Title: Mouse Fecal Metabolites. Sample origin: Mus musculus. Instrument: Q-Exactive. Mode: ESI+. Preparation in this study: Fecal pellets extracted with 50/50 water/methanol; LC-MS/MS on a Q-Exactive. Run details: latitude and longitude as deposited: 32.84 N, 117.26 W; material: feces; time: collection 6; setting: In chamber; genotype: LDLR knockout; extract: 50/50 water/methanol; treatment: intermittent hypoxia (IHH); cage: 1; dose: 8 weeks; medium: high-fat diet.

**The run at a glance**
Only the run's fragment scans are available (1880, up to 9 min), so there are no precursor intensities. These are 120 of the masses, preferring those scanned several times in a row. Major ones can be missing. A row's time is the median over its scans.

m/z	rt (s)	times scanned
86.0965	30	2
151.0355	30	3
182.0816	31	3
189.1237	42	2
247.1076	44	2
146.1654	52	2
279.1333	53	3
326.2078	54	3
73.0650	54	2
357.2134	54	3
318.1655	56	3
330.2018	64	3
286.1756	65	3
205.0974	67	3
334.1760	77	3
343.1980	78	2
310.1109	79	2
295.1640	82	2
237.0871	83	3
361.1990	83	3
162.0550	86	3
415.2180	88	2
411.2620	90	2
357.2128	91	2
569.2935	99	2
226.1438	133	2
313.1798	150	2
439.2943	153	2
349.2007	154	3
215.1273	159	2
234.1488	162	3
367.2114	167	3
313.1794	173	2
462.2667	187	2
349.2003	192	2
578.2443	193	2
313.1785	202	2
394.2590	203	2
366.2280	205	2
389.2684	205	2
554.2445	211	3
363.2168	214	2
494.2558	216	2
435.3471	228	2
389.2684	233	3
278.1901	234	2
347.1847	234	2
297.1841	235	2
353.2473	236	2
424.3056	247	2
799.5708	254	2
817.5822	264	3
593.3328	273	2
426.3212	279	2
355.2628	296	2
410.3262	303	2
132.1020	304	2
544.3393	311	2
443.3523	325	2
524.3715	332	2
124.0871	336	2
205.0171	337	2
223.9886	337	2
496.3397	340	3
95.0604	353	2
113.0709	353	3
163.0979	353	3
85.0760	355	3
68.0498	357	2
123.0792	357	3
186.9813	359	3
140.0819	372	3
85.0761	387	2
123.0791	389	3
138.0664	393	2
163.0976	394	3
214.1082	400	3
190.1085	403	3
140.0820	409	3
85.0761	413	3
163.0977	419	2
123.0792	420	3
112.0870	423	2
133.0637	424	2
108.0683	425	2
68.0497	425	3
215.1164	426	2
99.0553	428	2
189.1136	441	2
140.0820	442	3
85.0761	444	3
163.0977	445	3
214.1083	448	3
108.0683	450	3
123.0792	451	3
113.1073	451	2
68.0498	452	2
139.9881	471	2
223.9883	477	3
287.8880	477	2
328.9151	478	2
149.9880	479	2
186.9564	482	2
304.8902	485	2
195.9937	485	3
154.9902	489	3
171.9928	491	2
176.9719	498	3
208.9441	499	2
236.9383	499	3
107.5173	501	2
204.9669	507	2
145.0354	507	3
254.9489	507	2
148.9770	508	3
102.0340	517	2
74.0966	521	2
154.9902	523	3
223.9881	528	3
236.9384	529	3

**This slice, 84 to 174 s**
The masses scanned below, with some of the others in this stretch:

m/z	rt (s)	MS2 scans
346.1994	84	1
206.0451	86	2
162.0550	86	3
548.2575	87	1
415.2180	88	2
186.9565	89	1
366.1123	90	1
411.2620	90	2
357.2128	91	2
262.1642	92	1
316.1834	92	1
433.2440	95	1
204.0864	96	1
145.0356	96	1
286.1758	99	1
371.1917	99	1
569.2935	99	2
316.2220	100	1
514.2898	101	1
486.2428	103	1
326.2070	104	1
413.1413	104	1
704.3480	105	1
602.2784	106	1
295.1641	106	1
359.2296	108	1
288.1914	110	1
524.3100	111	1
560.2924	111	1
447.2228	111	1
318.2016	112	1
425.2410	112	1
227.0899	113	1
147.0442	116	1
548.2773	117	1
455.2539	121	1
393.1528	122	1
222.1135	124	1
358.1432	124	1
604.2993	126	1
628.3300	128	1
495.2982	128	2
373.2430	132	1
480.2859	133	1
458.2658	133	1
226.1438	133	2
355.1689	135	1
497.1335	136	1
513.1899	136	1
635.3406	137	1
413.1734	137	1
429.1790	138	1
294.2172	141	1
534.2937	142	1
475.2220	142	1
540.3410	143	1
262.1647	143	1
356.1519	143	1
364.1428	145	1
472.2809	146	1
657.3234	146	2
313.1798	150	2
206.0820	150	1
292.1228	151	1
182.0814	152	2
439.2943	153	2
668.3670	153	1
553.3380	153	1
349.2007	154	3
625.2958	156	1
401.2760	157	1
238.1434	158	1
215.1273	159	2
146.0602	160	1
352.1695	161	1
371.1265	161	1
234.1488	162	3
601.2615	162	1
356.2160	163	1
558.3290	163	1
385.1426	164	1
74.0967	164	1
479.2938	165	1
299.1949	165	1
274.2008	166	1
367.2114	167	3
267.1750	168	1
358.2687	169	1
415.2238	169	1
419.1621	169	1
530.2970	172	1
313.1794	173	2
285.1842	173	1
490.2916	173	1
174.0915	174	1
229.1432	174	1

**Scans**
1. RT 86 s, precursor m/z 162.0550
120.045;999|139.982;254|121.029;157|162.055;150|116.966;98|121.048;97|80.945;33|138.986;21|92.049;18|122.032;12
Ion formula C9H8NO2+; adduct and structure open. May be an in-source fragment. Confidence 0.98.
Assigned peaks: 120.045: C7H6NO+; 121.029: C7H5O2+; 162.055: precursor

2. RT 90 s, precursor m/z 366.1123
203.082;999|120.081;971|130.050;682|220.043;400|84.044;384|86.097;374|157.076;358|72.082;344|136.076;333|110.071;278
Formula candidates: C16H20N3O5S+, score 0.64. The first would be C16H19N3O5S as [M+H]+. If C16H20N3O5S+: fragments: 220.043 C11H10NO2S+, 203.082 C11H11N2O2+, 157.076 C10H9N2+, 136.076 C8H10NO+, 130.050 C5H8NO3+, 120.081 C8H10N+, 110.071 C5H8N3+, 86.097 C5H12N+, 84.044 C4H6NO+, 72.082 C4H10N+. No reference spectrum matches.

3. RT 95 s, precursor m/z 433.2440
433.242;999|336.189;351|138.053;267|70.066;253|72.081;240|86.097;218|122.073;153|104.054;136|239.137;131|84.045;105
C20H34N4NaO5+; most likely C20H34N4O5 as [M+Na]+. No structure assigned. Confidence 0.89.
Assigned peaks: 70.066: C4H8N+; 72.081: C4H10N+; 84.045: C4H6NO+; 86.097: C5H12N+; 122.073: C8H10O+•; 138.053: C5H9NNaO2+; 336.189: C15H27N3NaO4+; 433.242: precursor
Possible structures for C20H34N4O5 [M+Na]+ (probability): CC(C)C(N)C(=O)NC(C(=O)N1CCCC1C(=O)N1CCCC1C(=O)O)C(C)C, p=0.34; not listed, p=0.66

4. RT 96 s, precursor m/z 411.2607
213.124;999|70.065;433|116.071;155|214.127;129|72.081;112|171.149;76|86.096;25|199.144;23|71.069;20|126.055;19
Comes out with scan 3, and the two masses fit one molecule, C20H34N4O5, as [M+Na]+ there and [M+H]+ here. Likely CC(C)C(N)C(=O)NC(C(=O)N1CCCC1C(=O)N1CCCC1C(=O)O)C(C)C or a close isomer (C20H34N4O5, [M+H]+). Confidence 0.76.
Assigned peaks: 70.065: C4H8N+; 72.081: C4H10N+; 116.071: C5H10NO2+; 171.149: C9H19N2O+; 213.124: C10H17N2O3+

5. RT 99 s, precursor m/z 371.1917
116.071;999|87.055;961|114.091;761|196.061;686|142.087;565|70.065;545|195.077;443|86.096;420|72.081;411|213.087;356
C16H27N4O6+; most likely C16H26N4O6 as [M+H]+. No structure assigned. Confidence 1.00.
Assigned peaks: 70.065: C4H8N+; 72.081: C4H10N+; 86.096: C5H12N+; 87.055: C3H7N2O+; 114.091: C6H12NO+; 116.071: C5H10NO2+; 142.087: C7H12NO2+; 195.077: C9H11N2O3+; 196.061: C9H10NO4+; 213.087: C9H13N2O4+
Possible structures for C16H26N4O6 [M+H]+ (probability): CC(=O)NC(C(=O)NC(CC(N)=O)C(=O)N1CCCC1C(=O)O)C(C)C (in silico), p=0.10; not listed, p=0.90

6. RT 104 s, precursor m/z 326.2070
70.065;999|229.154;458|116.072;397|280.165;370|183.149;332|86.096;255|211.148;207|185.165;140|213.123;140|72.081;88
C16H28N3O4+; most likely C16H27N3O4 as [M+H]+. No structure assigned. Confidence 0.92.
Assigned peaks: 70.065: C4H8N+; 72.081: C4H10N+; 86.096: C5H12N+; 183.149: C10H19N2O+; 185.165: C10H21N2O+; 213.123: C10H17N2O3+; 229.154: C11H21N2O3+; 280.165: C14H22N3O3+
Possible structures for C16H27N3O4 [M+H]+ (probability): Pro-Leu-Pro, CC(C)CC(NC(=O)C1CCCN1)C(=O)N1CCCC1C(=O)O, p=0.21; Pro-Ile-Pro, CCC(C)C(NC(=O)C1CCCN1)C(=O)N1CCCC1C(=O)O, p=0.18; not listed, p=0.61

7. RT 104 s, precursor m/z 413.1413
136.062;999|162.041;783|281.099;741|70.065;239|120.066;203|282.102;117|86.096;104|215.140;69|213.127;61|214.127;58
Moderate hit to N6-Threonylcarbamoyladenosine, CC(O)C(NC(=O)Nc1ncnc2c1ncn2C1OC(CO)C(O)C1O)C(=O)O; C15H20N6O8 as [M+H]+. The formula is firmer than the structure.
Assigned peaks: 120.066: C4H10NO3+; 136.062: C5H6N5+; 162.041: C6H4N5O+

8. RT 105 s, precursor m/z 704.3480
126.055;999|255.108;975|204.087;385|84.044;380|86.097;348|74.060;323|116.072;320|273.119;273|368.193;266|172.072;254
C29H50N7O13+; most likely C29H49N7O13 as [M+H]+. No structure assigned. Confidence 0.92. Class: Polypeptides.
Assigned peaks: 74.060: C3H8NO+; 84.044: C4H6NO+; 86.097: C5H12N+; 126.055: C6H8NO2+; 172.072: C6H10N3O3+

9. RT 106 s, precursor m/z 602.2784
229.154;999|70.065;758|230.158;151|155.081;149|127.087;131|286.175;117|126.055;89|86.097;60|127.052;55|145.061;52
C24H40N7O11+; most likely C24H39N7O11 as [M+H]+. No structure assigned. Confidence 0.94.
Assigned peaks: 70.065: C4H8N+; 86.097: C5H12N+; 126.055: C6H8NO2+; 127.087: C6H11N2O+; 145.061: C5H9N2O3+; 155.081: C7H11N2O2+; 229.154: C11H21N2O3+; 286.175: C13H24N3O4+

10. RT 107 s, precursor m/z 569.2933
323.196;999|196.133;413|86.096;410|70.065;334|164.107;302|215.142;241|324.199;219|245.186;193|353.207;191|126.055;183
Neutral losses: C12H20O10 to 245.186. Fragments with one fitting formula: 86.096 C5H12N+, 70.065 C4H8N+. Possible markers: 86.096 (leucine or isoleucine immonium), 70.065 (proline immonium). Formula: undetermined. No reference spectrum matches.

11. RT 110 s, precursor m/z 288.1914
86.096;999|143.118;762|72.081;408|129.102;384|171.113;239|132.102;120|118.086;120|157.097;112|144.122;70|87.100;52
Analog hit: Gly-Ile | CCC(C)C(NC(=O)CN)C(=O)O | [M+H]+ | delta +99.0684 | +C5H9NO. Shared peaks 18, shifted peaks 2. Likely C13H25N3O4, observed as [M+H]+. Suggests a valine-size residue added. Treat the relationship as a lead only.
Assigned peaks: 72.081: C4H10N+; 86.096: C5H12N+; 118.086: C5H12NO2+; 129.102: C6H13N2O+; 132.102: C6H14NO2+; 143.118: C7H15N2O+; 171.113: C8H15N2O2+

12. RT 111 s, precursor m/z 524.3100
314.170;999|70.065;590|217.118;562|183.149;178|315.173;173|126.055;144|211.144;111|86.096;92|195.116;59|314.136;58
C25H42N5O7+; most likely C25H41N5O7 as [M+H]+. No structure assigned. Confidence 0.95.
Assigned peaks: 70.065: C4H8N+; 86.096: C5H12N+; 126.055: C6H8NO2+; 183.149: C10H19N2O+; 195.116: C15H15+; 211.144: C11H19N2O2+; 217.118: C9H17N2O4+; 314.170: C14H24N3O5+
Possible structures for C25H41N5O7 [M+H]+ (probability): CCC(C)C(NC(=O)C1CCCN1)C(=O)N1CCCC1C(=O)N1CCCC1C(=O)NC(C(=O)O)C(C)O (in silico), p=0.16; CC(C)CC(NC(=O)C1CCCN1)C(=O)N1CCCC1C(=O)N1CCCC1C(=O)NC(C(=O)O)C(C)O (in silico), p=0.08; not listed, p=0.76

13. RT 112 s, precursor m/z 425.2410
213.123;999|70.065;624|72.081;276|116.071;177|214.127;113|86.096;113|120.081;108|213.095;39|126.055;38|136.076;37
Ion formula C20H33N4O6+; adduct and structure open. Confidence 0.99. Class: Polypeptides.
Assigned peaks: 70.065: C4H8N+; 72.081: C4H10N+; 86.096: C5H12N+; 116.071: C5H10NO2+; 120.081: C8H10N+; 213.123: C10H17N2O3+

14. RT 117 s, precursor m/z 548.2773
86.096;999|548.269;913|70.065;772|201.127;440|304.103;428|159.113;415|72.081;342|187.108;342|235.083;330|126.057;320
Fragments with one fitting formula: 86.096 C5H12N+, 72.081 C4H10N+, 70.065 C4H8N+. Possible markers: 86.096 (leucine or isoleucine immonium), 70.065 (proline immonium). Formula: undetermined. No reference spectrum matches.

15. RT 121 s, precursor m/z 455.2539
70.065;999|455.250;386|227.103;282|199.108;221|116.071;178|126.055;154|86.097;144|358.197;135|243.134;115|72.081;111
Fragments with one fitting formula: 116.071 C5H10NO2+, 86.097 C5H12N+, 72.081 C4H10N+, 70.065 C4H8N+. Possible markers: 70.065 (proline immonium). Formula: undetermined. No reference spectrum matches.

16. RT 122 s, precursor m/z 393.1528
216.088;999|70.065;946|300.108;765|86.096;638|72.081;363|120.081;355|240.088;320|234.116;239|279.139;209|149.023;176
Tentatively COC(=O)NC(C(=O)OC)C(O)Cc1c(C)nc2n(C)c3nc[nH]c3c(=O)n12 (C16H20N6O6, [M+H]+). Confidence 0.51.
Assigned peaks: 70.065: C4H8N+; 72.081: C4H10N+; 86.096: C5H12N+; 120.081: C8H10N+; 149.023: C8H5O3+; 300.108: C14H14N5O3+
Possible structures for C16H20N6O6 [M+H]+ (probability): COC(=O)NC(C(=O)OC)C(O)Cc1c(C)nc2n(C)c3nc[nH]c3c(=O)n12, p=0.51; not listed, p=0.49

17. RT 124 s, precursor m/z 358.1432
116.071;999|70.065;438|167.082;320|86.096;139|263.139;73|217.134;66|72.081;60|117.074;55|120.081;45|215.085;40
C15H24N3O5S+; most likely C15H23N3O5S as [M+H]+. No structure assigned. Confidence 0.92.
Assigned peaks: 70.065: C4H8N+; 72.081: C4H10N+; 86.096: C5H12N+; 116.071: C5H10NO2+; 120.081: C8H10N+; 167.082: C8H11N2O2+; 215.085: C9H15N2O2S+; 217.134: C13H17N2O+; 263.139: C14H19N2O3+
Possible structures (probability): CSCCC(NC(=O)C1CCC(=O)N1)C(=O)N1CCCC1C(=O)O as [M+H]+ (in silico), p=0.20; Glu-Met-Pro, CSCCC(NC(=O)C(N)CCC(=O)O)C(=O)N1CCCC1C(=O)O as [M+H-H2O]+, p=0.05; not listed, p=0.75

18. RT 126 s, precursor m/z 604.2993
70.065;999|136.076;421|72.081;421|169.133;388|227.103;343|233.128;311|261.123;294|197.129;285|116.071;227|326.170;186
Likely beta-casochemotide-1, CC(C)C(NC(=O)C1CCCN1C(=O)C(N)Cc1ccc(O)cc1)C(=O)NC(CCC(=O)O)C(=O)N1CCCC1C(=O)O or a close isomer (C29H41N5O9, [M+H]+). Confidence 0.76.
Assigned peaks: 70.065: C4H8N+; 72.081: C4H10N+; 116.071: C5H10NO2+; 136.076: C8H10NO+; 169.133: C9H17N2O+; 197.129: C10H17N2O2+; 227.103: C10H15N2O4+; 233.128: C13H17N2O2+; 261.123: C14H17N2O3+; 326.170: C15H24N3O5+

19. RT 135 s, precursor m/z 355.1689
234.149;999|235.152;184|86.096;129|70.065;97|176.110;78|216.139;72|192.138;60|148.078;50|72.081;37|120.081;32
Fragments with one fitting formula: 86.096 C5H12N+, 70.065 C4H8N+. Formula candidates: C17H27N2O4S+, score 0.28. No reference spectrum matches.

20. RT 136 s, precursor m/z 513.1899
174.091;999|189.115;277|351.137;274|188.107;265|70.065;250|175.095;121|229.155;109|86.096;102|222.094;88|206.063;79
Tentative composition C26H30ClN4O5+. Confidence 0.59.
Assigned peaks: 70.065: C4H8N+; 86.096: C5H12N+; 174.091: C11H12NO+; 188.107: C12H14NO+; 229.155: C11H21N2O3+; 351.137: C20H20ClN4+

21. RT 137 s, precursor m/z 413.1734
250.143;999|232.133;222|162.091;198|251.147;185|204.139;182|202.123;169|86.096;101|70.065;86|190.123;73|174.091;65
Fragments with one fitting formula: 86.096 C5H12N+, 70.065 C4H8N+. Formula candidates: C19H29N2O6S+, score 0.18. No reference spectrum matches.

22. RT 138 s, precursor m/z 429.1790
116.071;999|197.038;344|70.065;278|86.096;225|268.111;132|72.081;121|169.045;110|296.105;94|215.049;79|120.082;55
Fragments with one fitting formula: 116.071 C5H10NO2+, 86.096 C5H12N+, 72.081 C4H10N+, 70.065 C4H8N+. Possible markers: 86.096 (leucine or isoleucine immonium), 70.065 (proline immonium). Formula: undetermined. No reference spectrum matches.

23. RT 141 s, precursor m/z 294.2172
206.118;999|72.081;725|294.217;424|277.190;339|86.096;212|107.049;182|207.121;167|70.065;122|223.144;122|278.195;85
Ion formula C16H28N3O2+; adduct and structure open. Confidence 1.00.
Assigned peaks: 70.065: C4H8N+; 72.081: C4H10N+; 86.096: C5H12N+; 107.049: C7H7O+; 206.118: C12H16NO2+; 223.144: C12H19N2O2+; 277.190: C16H25N2O2+; 294.217: precursor

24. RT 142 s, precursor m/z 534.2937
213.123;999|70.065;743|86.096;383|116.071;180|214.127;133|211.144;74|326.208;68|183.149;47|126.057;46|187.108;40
C26H40N5O7+; most likely C26H39N5O7 as [M+H]+. No structure assigned. Confidence 0.94.
Assigned peaks: 70.065: C4H8N+; 86.096: C5H12N+; 116.071: C5H10NO2+; 183.149: C10H19N2O+; 211.144: C11H19N2O2+; 213.123: C10H17N2O3+; 326.208: C16H28N3O4+

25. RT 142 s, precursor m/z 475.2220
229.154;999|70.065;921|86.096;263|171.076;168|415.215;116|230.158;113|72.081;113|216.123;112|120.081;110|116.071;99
C20H35N4O7S+; most likely C20H34N4O7S as [M+H]+. No structure assigned. Confidence 0.93.
Assigned peaks: 70.065: C4H8N+; 72.081: C4H10N+; 86.096: C5H12N+; 116.071: C5H10NO2+; 120.081: C8H10N+; 171.076: C7H11N2O3+; 216.123: C10H18NO4+; 229.154: C11H21N2O3+; 415.215: C19H33N3O5S+•
Possible structures for C20H34N4O7S [M+H]+ (probability): CCC(C)C(NC(=O)C1CCCN1C(=O)C(CCSC)NC(=O)C(N)CC(=O)O)C(=O)O (in silico), p=0.08; CSCCC(NC(=O)C(N)CC(=O)O)C(=O)N1CCCC1C(=O)NC(CC(C)C)C(=O)O (in silico), p=0.04; not listed, p=0.88

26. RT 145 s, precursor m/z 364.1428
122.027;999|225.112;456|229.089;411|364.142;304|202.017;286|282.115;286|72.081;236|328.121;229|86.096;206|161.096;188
C15H26NO7S+; most likely C15H25NO7S as [M+H]+. No structure assigned. Confidence 0.94.
Assigned peaks: 72.081: C4H10N+; 86.096: C5H12N+; 122.027: C3H8NO2S+; 161.096: C11H13O+; 202.017: C7H8NO4S+; 225.112: C12H17O4+; 229.089: C11H17O3S+; 282.115: C14H20NO3S+; 328.121: C15H22NO5S+; 364.142: precursor

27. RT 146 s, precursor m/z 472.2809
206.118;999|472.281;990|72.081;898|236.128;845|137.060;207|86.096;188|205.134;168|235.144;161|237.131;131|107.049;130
C26H38N3O5+; most likely C26H37N3O5 as [M+H]+. No structure assigned. Confidence 0.94. Class: Phenols.
Assigned peaks: 72.081: C4H10N+; 86.096: C5H12N+; 107.049: C7H7O+; 137.060: C8H9O2+; 205.134: C12H17N2O+; 206.118: C12H16NO2+; 235.144: C13H19N2O2+; 236.128: C13H18NO3+; 472.281: precursor
Possible structures for C26H37N3O5 [M+H]+ (probability): COc1cc(CCC(=O)NCCCN(CCCCN)C(=O)CCc2ccc(O)cc2)ccc1O (in silico), p=0.12; COc1cc(CCC(=O)N(CCCCN)CCCNC(=O)CCc2ccc(O)cc2)ccc1O (in silico), p=0.05; not listed, p=0.83

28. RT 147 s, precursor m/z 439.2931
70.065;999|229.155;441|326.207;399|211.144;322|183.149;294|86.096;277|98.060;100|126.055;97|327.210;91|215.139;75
C22H39N4O5+; most likely C22H38N4O5 as [M+H]+. No structure assigned. Confidence 0.99.
Assigned peaks: 70.065: C4H8N+; 86.096: C5H12N+; 98.060: C5H8NO+; 126.055: C6H8NO2+; 183.149: C10H19N2O+; 211.144: C11H19N2O2+; 215.139: C10H19N2O3+; 229.155: C11H21N2O3+; 326.207: C16H28N3O4+
Possible structures for C22H38N4O5 [M+H]+ (probability): CC(C)CC(N)C(=O)N1CCCC1C(=O)N1CCCC1C(=O)NC(CC(C)C)C(=O)O, p=0.04; CCC(C)C(NC(=O)C1CCCN1C(=O)C1CCCN1C(=O)C(N)CC(C)C)C(=O)O (in silico), p=0.04; CCC(C)C(N)C(=O)N1CCCC1C(=O)N1CCCC1C(=O)NC(C(=O)O)C(C)CC (in silico), p=0.03; CCC(C)C(N)C(=O)N1CCCC1C(=O)N1CCCC1C(=O)NC(CC(C)C)C(=O)O (in silico), p=0.03; not listed, p=0.86

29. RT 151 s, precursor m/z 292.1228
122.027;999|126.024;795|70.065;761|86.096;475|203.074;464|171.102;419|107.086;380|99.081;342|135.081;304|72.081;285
Tentative composition C12H22NO5S+. A better scan would help confirm this. Confidence 0.59.
Assigned peaks: 70.065: C4H8N+; 72.081: C4H10N+; 86.096: C5H12N+; 99.081: C6H11O+; 107.086: C8H11+; 122.027: C3H8NO2S+; 135.081: C9H11O+; 171.102: C9H15O3+; 203.074: C9H15O3S+

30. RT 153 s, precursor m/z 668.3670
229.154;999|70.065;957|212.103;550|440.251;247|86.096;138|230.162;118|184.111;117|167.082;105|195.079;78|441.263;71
Tentative composition C29H50N9O9+. Confidence 0.81.
Assigned peaks: 70.065: C4H8N+; 86.096: C5H12N+; 167.082: C8H11N2O2+; 184.111: C13H14N+; 195.079: C14H11O+; 212.103: C9H14N3O3+; 229.154: C11H21N2O3+; 230.162: C9H20N5O2+; 440.251: C20H34N5O6+

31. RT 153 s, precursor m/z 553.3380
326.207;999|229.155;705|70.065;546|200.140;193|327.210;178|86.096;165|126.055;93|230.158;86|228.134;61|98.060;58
Tentatively CCC(C)C(NC(=O)C(N)CC(N)=O)C(=O)N1CCCC1C(=O)N1CCCC1C(=O)NC(CC(C)C)C(=O)O or a related isomer (C26H44N6O7, [M+H]+). Confidence 0.53.
Assigned peaks: 70.065: C4H8N+; 86.096: C5H12N+; 98.060: C5H8NO+; 126.055: C6H8NO2+; 200.140: C9H18N3O2+; 228.134: C10H18N3O3+; 229.155: C11H21N2O3+; 326.207: C16H28N3O4+

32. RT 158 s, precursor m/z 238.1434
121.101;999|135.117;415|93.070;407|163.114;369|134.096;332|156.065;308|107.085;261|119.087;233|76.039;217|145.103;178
Ion formula C13H20NO3+; adduct and structure open. Confidence 0.99.
Assigned peaks: 76.039: C2H6NO2+; 93.070: C7H9+; 107.085: C8H11+; 121.101: C9H13+; 134.096: C9H12N+; 135.117: C10H15+; 156.065: C7H10NO3+

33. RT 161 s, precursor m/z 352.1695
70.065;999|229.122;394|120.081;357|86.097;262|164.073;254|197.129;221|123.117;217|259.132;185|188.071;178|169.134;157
Fragments with one fitting formula: 123.117 C9H15+, 120.081 C8H10N+, 86.097 C5H12N+, 70.065 C4H8N+. Possible markers: 120.081 (phenylalanine immonium), 86.097 (leucine or isoleucine immonium), 70.065 (proline immonium). Formula candidates: C17H26N3O3S+, score 0.19. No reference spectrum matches.

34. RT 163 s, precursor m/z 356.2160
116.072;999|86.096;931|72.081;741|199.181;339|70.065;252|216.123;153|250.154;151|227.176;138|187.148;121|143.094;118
C17H30N3O5+; most likely C17H29N3O5 as [M+H]+. No structure assigned. Confidence 0.94.
Assigned peaks: 70.065: C4H8N+; 72.081: C4H10N+; 86.096: C5H12N+; 187.148: C14H19+; 199.181: C11H23N2O+; 216.123: C10H18NO4+; 227.176: C12H23N2O2+; 250.154: C13H20N3O2+
Possible structures for C17H29N3O5 [M+H]+ (probability): CC(C)CC(NC=O)C(=O)NC(C(=O)N1CCCC1C(=O)O)C(C)C (in silico), p=0.06; CCC(C)C(NC=O)C(=O)NC(C(=O)N1CCCC1C(=O)O)C(C)C (in silico), p=0.04; not listed, p=0.90

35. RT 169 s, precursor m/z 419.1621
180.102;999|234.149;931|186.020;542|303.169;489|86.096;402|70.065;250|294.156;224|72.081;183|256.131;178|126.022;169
Tentative composition C19H28N2NaO5S+. This ion alone may not settle the call. Confidence 0.65.
Assigned peaks: 70.065: C4H8N+; 72.081: C4H10N+; 86.096: C5H12N+; 126.022: C2H8NO3S+; 180.102: C10H14NO2+; 234.149: C14H20NO2+; 256.131: C14H19NNaO2+

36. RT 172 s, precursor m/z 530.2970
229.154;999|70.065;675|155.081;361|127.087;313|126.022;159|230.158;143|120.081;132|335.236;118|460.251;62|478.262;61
C27H40N5O6+; most likely C27H39N5O6 as [M+H]+. No structure assigned. Confidence 0.96. Class: Polypeptides.
Assigned peaks: 70.065: C4H8N+; 120.081: C8H10N+; 127.087: C6H11N2O+; 155.081: C7H11N2O2+; 229.154: C11H21N2O3+; 335.236: C24H31O+
Possible structures for C27H39N5O6 [M+H]+ (probability): CCC(C)C(NC(=O)C1CCCN1C(=O)C(Cc1ccccc1)NC(=O)C1CCCN1C(=O)CN)C(=O)O, p=0.49; CC(C)CC(NC(=O)C1CCCN1C(=O)C(Cc1ccccc1)NC(=O)C1CCCN1C(=O)CN)C(=O)O, p=0.21; not listed, p=0.30

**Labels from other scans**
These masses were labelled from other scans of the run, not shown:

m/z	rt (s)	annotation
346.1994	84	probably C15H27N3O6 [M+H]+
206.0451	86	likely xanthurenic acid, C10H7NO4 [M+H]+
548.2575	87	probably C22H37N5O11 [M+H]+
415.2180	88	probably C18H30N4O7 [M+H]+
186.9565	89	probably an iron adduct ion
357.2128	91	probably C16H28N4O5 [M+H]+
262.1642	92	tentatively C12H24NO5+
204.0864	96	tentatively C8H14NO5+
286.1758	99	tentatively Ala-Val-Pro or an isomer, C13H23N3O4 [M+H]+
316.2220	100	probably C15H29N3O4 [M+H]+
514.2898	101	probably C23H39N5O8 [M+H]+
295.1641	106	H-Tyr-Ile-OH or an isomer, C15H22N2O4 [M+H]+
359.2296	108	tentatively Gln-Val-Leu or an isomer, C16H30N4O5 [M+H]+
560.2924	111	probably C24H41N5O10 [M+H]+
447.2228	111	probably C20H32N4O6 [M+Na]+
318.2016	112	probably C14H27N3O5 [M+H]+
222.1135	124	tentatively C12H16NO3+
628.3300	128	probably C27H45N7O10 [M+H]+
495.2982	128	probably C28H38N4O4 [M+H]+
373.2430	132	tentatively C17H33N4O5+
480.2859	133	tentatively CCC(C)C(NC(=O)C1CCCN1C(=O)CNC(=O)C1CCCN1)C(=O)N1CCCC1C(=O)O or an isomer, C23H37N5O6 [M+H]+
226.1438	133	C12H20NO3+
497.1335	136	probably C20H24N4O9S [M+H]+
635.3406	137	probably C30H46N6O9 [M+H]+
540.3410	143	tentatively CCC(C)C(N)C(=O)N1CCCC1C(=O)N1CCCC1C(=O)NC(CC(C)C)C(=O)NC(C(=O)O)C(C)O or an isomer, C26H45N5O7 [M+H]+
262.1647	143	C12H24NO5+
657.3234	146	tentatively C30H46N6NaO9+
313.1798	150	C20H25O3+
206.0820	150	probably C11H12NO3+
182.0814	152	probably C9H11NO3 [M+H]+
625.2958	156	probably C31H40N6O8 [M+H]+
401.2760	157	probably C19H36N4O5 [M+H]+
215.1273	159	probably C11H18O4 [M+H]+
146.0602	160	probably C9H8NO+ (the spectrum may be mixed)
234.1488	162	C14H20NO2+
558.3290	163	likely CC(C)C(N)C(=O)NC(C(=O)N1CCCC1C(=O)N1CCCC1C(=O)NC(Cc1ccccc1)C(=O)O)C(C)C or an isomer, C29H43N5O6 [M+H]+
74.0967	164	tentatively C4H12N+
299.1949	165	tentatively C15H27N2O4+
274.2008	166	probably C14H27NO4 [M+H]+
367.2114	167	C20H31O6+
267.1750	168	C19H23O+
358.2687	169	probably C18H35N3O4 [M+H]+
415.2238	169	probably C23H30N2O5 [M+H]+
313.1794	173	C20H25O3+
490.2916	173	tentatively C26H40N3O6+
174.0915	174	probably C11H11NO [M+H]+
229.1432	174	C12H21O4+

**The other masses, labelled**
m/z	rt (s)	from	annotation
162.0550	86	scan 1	C9H8NO2+
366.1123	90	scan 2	no label
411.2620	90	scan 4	likely CC(C)C(N)C(=O)NC(C(=O)N1CCCC1C(=O)N1CCCC1C(=O)O)C(C)C or an isomer, C20H34N4O5 [M+H]+
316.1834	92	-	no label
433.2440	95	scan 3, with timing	probably [M+Na]+ of the molecule that gives 411.2620 (C20H34N4O5)
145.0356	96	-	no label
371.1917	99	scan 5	probably C16H26N4O6 [M+H]+
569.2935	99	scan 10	no label
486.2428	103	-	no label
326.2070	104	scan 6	probably C16H27N3O4 [M+H]+
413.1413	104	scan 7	tentatively N6-Threonylcarbamoyladenosine or an isomer, C15H20N6O8 [M+H]+
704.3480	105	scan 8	probably C29H49N7O13 [M+H]+
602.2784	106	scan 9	probably C24H39N7O11 [M+H]+
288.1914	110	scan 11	probably C13H25N3O4 [M+H]+
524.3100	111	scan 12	probably C25H41N5O7 [M+H]+
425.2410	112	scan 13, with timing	probably [M+H]+ of the molecule that gives 447.2228 (C20H32N4O6)
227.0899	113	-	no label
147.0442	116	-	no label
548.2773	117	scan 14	no label
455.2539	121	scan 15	no label
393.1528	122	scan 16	tentatively COC(=O)NC(C(=O)OC)C(O)Cc1c(C)nc2n(C)c3nc[nH]c3c(=O)n12, C16H20N6O6 [M+H]+
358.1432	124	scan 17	probably C15H23N3O5S [M+H]+
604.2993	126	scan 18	likely beta-casochemotide-1 or an isomer, C29H41N5O9 [M+H]+
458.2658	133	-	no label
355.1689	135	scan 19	no label
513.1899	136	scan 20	tentatively C26H30ClN4O5+
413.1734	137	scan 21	no label
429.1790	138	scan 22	no label
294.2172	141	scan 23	C16H28N3O2+
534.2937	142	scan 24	probably C26H39N5O7 [M+H]+
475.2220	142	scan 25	probably C20H34N4O7S [M+H]+
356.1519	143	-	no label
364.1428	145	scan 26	probably C15H25NO7S [M+H]+
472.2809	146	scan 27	probably C26H37N3O5 [M+H]+
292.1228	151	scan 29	tentatively C12H22NO5S+
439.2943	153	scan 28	probably C22H38N4O5 [M+H]+
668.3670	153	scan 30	tentatively C29H50N9O9+
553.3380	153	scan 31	tentatively CCC(C)C(NC(=O)C(N)CC(N)=O)C(=O)N1CCCC1C(=O)N1CCCC1C(=O)NC(CC(C)C)C(=O)O or an isomer, C26H44N6O7 [M+H]+
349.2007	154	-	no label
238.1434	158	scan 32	C13H20NO3+
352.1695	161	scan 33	no label
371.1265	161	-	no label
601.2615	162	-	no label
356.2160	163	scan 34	probably C17H29N3O5 [M+H]+
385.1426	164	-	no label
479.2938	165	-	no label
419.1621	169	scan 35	tentatively C19H28N2NaO5S+
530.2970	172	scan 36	probably C27H39N5O6 [M+H]+
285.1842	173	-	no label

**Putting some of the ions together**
- At 90 s, 2 masses probably come from one molecule, likely CC(C)C(N)C(=O)NC(C(=O)N1CCCC1C(=O)N1CCCC1C(=O)O)C(C)C or an isomer (C20H34N4O5): 411.2620 [M+H]+ and 433.2440 [M+Na]+.
- At 111 s, 2 masses probably come from one molecule, C20H32N4O6: 447.2228 [M+Na]+ and 425.2410 [M+H]+.